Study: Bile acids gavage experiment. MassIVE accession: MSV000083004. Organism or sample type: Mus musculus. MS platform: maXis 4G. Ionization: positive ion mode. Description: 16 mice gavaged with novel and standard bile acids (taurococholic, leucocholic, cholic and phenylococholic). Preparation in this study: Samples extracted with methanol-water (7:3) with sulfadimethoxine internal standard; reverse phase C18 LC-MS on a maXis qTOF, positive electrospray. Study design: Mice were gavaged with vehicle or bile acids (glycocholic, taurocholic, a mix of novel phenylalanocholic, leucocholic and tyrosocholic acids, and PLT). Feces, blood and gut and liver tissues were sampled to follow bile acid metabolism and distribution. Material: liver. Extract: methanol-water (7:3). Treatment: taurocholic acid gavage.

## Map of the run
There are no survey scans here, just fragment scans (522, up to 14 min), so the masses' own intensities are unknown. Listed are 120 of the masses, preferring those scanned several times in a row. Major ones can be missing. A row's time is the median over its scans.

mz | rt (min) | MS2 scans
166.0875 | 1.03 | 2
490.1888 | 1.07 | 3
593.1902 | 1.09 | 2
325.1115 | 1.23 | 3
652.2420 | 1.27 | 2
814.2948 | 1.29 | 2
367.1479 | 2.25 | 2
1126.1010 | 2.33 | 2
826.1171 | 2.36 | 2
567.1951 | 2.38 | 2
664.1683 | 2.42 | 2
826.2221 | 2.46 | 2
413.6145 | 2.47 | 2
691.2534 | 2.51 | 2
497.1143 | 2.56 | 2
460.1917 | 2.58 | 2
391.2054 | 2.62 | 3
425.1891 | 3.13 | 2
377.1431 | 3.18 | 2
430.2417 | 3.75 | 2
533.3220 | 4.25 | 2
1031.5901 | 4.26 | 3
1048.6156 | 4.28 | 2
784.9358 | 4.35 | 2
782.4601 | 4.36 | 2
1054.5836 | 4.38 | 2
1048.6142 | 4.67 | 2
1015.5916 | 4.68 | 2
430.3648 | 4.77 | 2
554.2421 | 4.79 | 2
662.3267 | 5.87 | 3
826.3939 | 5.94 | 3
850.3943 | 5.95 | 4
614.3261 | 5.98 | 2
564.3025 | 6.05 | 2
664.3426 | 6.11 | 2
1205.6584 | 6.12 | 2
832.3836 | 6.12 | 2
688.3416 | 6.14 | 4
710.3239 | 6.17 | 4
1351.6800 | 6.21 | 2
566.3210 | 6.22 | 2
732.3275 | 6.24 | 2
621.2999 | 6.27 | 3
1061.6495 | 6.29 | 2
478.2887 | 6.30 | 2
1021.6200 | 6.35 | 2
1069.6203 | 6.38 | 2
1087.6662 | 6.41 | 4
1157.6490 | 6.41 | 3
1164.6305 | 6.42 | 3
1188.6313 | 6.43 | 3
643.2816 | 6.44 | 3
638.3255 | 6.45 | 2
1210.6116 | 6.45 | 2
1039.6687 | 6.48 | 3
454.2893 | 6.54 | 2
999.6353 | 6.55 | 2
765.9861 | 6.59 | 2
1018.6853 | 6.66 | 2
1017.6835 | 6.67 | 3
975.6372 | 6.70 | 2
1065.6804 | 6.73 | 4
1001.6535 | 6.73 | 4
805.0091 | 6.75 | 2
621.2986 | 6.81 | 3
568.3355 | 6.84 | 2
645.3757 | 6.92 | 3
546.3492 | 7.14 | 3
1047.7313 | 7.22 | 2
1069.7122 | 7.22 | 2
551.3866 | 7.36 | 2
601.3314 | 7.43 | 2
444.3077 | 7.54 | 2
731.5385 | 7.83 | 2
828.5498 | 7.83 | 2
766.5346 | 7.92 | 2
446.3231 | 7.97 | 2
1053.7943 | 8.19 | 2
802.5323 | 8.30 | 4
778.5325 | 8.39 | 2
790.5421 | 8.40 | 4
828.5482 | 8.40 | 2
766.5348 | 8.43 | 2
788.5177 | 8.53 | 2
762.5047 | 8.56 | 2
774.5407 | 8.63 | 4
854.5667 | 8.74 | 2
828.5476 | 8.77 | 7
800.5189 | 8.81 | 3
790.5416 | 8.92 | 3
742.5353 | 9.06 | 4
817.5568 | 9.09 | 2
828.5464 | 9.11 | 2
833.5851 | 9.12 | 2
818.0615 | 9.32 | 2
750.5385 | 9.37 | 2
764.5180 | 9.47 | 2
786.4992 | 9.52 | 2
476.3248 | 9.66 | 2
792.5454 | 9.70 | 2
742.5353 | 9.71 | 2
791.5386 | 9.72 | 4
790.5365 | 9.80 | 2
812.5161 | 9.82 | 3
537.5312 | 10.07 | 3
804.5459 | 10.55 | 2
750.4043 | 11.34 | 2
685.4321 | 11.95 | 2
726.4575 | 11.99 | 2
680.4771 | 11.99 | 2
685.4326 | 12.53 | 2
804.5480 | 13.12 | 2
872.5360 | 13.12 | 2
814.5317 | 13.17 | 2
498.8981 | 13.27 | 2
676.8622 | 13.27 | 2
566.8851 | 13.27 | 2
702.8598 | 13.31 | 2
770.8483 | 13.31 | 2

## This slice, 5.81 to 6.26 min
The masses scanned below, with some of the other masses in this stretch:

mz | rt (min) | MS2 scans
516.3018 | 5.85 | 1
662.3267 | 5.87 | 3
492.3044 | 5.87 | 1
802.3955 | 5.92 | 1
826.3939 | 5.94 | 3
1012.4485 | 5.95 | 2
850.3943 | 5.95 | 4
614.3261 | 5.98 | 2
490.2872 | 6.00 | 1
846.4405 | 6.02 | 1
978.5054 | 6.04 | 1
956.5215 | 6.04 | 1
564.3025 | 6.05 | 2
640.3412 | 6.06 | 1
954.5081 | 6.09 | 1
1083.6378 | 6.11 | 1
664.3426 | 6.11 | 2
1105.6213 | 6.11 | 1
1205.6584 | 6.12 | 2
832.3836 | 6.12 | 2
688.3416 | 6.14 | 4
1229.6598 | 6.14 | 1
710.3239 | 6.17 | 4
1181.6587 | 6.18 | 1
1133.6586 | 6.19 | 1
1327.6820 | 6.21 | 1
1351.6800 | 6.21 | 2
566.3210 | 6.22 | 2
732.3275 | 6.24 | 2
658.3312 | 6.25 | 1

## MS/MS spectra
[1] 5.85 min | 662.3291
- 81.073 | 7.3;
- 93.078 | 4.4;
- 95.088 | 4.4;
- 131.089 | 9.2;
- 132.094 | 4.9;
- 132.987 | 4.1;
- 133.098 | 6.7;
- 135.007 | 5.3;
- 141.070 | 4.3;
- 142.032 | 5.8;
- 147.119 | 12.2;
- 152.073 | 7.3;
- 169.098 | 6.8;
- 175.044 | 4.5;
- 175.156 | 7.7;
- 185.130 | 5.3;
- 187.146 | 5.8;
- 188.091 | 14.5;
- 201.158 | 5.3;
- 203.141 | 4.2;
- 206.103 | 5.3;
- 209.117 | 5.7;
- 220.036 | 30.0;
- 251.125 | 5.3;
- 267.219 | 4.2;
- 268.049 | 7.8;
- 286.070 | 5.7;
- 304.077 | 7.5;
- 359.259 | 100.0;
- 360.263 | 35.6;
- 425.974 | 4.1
Ion C31H53NO12P+, likely [M+H]+ of C31H52NO12P; structure open. This scan alone may not settle the call. Confidence 0.75.
Candidates for C31H52NO12P [M+H]+, with the chance of each: CCC=CCC=CCC=CCC=CCC=CCCCC(=O)OC(CO)COP(=O)(O)OCCNCC1(O)OCC(O)C(O)C1O (in silico) (13%); CCC=CCC=CCC=CCC=CCC=CCCCC(=O)OCC(O)COP(=O)(O)OCCNCC1(O)OCC(O)C(O)C1O (in silico) (4%); something else (83%)

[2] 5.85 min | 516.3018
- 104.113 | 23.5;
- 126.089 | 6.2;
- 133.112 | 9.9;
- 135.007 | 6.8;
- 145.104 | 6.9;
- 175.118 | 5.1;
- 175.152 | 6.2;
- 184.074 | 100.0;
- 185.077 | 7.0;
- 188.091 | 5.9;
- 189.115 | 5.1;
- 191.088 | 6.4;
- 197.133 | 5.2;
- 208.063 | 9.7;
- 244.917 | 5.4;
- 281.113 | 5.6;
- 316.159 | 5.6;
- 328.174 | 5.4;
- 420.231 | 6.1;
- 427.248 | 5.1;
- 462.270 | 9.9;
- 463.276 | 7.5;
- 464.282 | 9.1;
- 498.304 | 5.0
Tentatively the lipid LPC 18:4 or its isomer PC O-18:4 (C26H46NO7P, [M+H]+). This scan alone may not settle the call. Confidence 0.56.

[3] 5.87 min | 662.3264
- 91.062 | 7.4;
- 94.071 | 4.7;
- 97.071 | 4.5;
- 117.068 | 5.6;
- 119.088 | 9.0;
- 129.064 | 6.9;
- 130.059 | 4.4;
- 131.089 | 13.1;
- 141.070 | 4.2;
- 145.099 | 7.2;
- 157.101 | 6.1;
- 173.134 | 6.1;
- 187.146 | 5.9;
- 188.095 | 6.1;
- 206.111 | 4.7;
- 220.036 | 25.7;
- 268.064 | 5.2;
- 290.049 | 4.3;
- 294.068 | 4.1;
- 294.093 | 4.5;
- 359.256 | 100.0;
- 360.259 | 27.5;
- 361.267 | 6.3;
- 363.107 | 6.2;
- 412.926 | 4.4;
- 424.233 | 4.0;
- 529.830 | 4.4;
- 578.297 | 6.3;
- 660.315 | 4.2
Ion formula probably C31H53NO12P+. This scan alone may not settle the call.

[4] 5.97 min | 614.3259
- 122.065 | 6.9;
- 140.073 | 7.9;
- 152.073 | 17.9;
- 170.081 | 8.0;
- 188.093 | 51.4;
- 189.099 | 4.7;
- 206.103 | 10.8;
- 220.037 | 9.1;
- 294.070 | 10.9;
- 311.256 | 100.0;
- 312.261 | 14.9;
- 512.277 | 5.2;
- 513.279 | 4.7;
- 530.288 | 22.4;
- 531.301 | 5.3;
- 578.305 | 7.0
Fragment formulas: 530.288 C26H45NO8P+, 512.277 C26H43NO7P+, 220.037 C7H11NO5P+, 206.103 C8H16NO5+, 188.093 C8H14NO4+, 170.081 C8H12NO3+. Ion formula probably C27H53NO12P+.

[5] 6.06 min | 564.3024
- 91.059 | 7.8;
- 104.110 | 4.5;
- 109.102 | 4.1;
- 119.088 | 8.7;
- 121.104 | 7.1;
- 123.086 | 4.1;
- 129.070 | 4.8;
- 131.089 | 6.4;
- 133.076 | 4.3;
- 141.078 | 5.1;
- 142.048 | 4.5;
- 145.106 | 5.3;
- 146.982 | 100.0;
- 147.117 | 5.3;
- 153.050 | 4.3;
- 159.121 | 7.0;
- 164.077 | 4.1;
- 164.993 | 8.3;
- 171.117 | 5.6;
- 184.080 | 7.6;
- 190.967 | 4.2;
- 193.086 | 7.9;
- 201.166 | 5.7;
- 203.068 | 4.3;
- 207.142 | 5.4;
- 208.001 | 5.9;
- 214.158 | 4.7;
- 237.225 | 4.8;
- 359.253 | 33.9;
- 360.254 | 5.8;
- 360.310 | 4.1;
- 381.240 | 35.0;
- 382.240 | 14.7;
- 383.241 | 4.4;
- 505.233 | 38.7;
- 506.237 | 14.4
Fragments: 505.233 C25H39NaO7P+, 146.982 C2H5NaO4P+. Likely the lipid LPC 20:5 (C28H48NO7P, [M+Na]+). Confidence 0.78.

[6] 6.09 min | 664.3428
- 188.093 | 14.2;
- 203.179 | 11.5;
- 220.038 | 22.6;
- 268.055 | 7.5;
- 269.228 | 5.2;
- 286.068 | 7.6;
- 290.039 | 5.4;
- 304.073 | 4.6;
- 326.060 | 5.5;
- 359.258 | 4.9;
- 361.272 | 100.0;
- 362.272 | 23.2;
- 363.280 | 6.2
Fragments: 286.068 C8H17NO8P+, 220.038 C7H11NO5P+, 203.179 C15H23+. Ion C31H55NO12P+, likely [M+H]+ of C31H54NO12P; structure open.

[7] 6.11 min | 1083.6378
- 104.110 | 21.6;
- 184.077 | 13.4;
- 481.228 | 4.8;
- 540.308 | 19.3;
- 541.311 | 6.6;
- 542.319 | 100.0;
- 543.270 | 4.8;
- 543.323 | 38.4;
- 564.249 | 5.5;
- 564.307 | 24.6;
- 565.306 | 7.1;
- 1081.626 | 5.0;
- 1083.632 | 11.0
Appears at about the same time as scan 5, and the two masses fit one molecule, C28H48NO7P, as [M+Na]+ there and [2M+H]+ here. That would make the ion C56H97N2O14P2+.

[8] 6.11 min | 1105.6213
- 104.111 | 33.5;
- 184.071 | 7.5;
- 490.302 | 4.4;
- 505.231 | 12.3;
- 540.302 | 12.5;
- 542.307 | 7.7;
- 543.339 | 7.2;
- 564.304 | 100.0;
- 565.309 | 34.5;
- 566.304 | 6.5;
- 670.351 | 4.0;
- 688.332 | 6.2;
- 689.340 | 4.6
Ion formula probably C56H96N2NaO14P2+. Much of the strong signal is not assigned to this ion.

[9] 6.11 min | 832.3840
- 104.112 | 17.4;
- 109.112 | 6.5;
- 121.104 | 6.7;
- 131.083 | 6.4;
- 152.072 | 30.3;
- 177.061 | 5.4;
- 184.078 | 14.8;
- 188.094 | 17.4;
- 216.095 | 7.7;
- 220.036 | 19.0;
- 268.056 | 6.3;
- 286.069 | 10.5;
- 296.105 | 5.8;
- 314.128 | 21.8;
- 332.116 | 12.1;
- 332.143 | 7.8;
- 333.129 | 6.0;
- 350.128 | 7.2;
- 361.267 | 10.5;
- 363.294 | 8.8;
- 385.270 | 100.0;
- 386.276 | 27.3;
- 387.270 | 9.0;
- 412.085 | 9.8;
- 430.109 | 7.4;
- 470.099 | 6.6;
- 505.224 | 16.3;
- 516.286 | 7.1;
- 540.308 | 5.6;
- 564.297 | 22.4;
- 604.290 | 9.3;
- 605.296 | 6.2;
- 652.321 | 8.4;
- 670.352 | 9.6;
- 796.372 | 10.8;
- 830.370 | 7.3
Losses from the precursor: 2 H2O to 796.372. Low-mass fragments fit 152.072 C8H10NO2+.

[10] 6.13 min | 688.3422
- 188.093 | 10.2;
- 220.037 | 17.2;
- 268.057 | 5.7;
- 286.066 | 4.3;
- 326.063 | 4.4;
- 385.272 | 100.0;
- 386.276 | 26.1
Assigned ions: 385.272 C18H42O6P+, 220.037 C7H11NO5P+. Ion formula probably C33H55NO12P+. Confidence 0.66.
Candidates for C33H54NO12P [M+H]+, with the chance of each: CCC=CCC=CCC=CCC=CCC=CCC=CCCC(=O)OC(CO)COP(=O)(O)OCCNCC1(O)OCC(O)C(O)C1O (33%); CCC=CCC=CCC=CCC=CCC=CCC=CCCC(=O)OCC(O)COP(=O)(O)OCCNCC1(O)OCC(O)C(O)C1O (14%); something else (53%)

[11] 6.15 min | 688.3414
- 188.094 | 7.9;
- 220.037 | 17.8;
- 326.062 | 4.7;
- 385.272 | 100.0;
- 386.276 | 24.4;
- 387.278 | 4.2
Fragment formulas: 385.272 C18H42O6P+, 220.037 C7H11NO5P+. Ion formula probably C33H55NO12P+. Confidence 0.66.
Candidates for C33H54NO12P [M+H]+, with the chance of each: CCC=CCC=CCC=CCC=CCC=CCC=CCCC(=O)OC(CO)COP(=O)(O)OCCNCC1(O)OCC(O)C(O)C1O (33%); CCC=CCC=CCC=CCC=CCC=CCC=CCCC(=O)OCC(O)COP(=O)(O)OCCNCC1(O)OCC(O)C(O)C1O (14%); something else (53%)

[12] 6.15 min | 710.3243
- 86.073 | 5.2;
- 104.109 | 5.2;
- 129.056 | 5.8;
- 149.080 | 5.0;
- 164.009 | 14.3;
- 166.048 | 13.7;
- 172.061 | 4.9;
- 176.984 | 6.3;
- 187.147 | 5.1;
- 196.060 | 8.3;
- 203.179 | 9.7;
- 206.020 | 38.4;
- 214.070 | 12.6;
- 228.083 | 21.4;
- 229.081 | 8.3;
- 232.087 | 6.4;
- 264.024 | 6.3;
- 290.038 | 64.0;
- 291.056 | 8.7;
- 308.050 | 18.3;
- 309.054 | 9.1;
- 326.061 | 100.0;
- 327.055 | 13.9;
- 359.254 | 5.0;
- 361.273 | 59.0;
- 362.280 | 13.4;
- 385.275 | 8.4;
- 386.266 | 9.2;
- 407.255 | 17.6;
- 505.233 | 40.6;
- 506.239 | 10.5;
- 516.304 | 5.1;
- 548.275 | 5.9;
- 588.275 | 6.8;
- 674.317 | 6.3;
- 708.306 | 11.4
Ion C33H54NNaO12P+, likely [M+Na]+ of C33H54NO12P; structure open. This ion alone may not settle the call. Confidence 0.74.

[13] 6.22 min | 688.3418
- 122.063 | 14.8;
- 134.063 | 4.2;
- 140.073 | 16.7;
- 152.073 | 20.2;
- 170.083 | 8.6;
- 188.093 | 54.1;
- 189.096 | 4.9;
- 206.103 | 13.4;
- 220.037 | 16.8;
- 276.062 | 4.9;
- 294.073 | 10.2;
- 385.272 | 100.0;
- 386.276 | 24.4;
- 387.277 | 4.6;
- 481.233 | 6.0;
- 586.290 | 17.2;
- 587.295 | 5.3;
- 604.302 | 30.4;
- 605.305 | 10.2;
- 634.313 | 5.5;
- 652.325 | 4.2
Elutes with scan 12, and the two masses fit one molecule, C33H54NO12P, as [M+Na]+ there and [M+H]+ here. Peaks explained: 385.272 C18H42O6P+, 220.037 C7H11NO5P+, 188.093 C8H14NO4+. Tentatively CCC=CCC=CCC=CCC=CCC=CCC=CCCC(=O)OC(CO)COP(=O)(O)OCCNCC1(O)OCC(O)C(O)C1O or a related isomer (C33H54NO12P, [M+H]+). Confidence 0.51.
Candidates for C33H54NO12P [M+H]+, with the chance of each: CCC=CCC=CCC=CCC=CCC=CCC=CCCC(=O)OC(CO)COP(=O)(O)OCCNCC1(O)OCC(O)C(O)C1O (37%); CCC=CCC=CCC=CCC=CCC=CCC=CCCC(=O)OCC(O)COP(=O)(O)OCCNCC1(O)OCC(O)C(O)C1O (33%); something else (30%)

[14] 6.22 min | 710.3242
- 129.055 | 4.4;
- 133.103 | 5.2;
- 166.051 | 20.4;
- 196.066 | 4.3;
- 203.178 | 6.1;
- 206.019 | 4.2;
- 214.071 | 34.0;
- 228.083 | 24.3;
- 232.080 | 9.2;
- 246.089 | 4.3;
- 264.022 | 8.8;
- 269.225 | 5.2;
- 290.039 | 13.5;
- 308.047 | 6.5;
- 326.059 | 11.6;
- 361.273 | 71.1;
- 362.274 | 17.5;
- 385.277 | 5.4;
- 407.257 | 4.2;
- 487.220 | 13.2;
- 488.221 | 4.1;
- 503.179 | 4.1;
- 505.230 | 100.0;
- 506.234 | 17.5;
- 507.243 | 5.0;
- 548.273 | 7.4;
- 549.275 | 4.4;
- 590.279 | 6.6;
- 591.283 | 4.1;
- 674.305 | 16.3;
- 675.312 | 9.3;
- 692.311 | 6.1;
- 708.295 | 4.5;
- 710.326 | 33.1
Elutes with scan 13, and the two masses fit one molecule, C33H54NO12P, as [M+H]+ there and [M+Na]+ here. So this ion is probably C33H54NNaO12P+.

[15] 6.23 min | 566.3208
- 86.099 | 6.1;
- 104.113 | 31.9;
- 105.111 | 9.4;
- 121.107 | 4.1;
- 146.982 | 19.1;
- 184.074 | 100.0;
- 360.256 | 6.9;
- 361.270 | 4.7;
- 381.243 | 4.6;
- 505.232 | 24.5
Ion formula probably C28H50NNaO7P+. This ion alone may not settle the call. Confidence 0.75.

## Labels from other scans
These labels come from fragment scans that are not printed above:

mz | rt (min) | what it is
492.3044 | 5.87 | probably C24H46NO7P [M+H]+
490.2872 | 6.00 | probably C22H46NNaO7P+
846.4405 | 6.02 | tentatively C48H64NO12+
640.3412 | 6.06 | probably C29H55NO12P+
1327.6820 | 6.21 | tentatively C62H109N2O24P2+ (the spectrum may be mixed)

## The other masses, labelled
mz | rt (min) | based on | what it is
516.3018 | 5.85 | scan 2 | tentatively LPC 18:4 or its isomer PC O-18:4, C26H46NO7P [M+H]+
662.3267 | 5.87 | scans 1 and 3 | probably C31H52NO12P [M+H]+
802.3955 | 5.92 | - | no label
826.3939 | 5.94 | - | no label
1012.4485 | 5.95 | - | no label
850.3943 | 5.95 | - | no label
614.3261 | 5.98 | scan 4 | tentatively C27H53NO12P+
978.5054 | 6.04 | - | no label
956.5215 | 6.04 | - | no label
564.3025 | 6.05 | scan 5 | likely LPC 20:5, C28H48NO7P [M+Na]+
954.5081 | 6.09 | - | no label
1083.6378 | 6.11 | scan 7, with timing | probably [2M+H]+ of the molecule that gives 564.3025 (likely LPC 20:5)
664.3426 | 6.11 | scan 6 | probably C31H54NO12P [M+H]+
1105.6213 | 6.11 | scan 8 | tentatively C56H96N2NaO14P2+ (the spectrum may be mixed)
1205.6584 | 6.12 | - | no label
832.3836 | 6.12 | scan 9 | no label
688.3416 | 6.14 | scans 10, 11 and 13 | tentatively CCC=CCC=CCC=CCC=CCC=CCC=CCCC(=O)OC(CO)COP(=O)(O)OCCNCC1(O)OCC(O)C(O)C1O or an isomer, C33H54NO12P [M+H]+
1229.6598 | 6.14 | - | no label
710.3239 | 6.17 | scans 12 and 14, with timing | probably [M+Na]+ of the molecule that gives 688.3416 (C33H54NO12P)
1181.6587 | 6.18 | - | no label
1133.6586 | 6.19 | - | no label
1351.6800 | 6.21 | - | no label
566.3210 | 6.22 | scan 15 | tentatively C28H50NNaO7P+
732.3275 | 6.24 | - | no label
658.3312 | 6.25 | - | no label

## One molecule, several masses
- At 6.05 min, 2 masses probably come from one molecule, likely LPC 20:5 (C28H48NO7P): 564.3025 [M+Na]+ and 1083.6378 [2M+H]+.
- At 6.14 min, 2 masses probably come from one molecule, tentatively CCC=CCC=CCC=CCC=CCC=CCC=CCCC(=O)OC(CO)COP(=O)(O)OCCNCC1(O)OCC(O)C(O)C1O or an isomer (C33H54NO12P): 688.3416 [M+H]+ and 710.3239 [M+Na]+.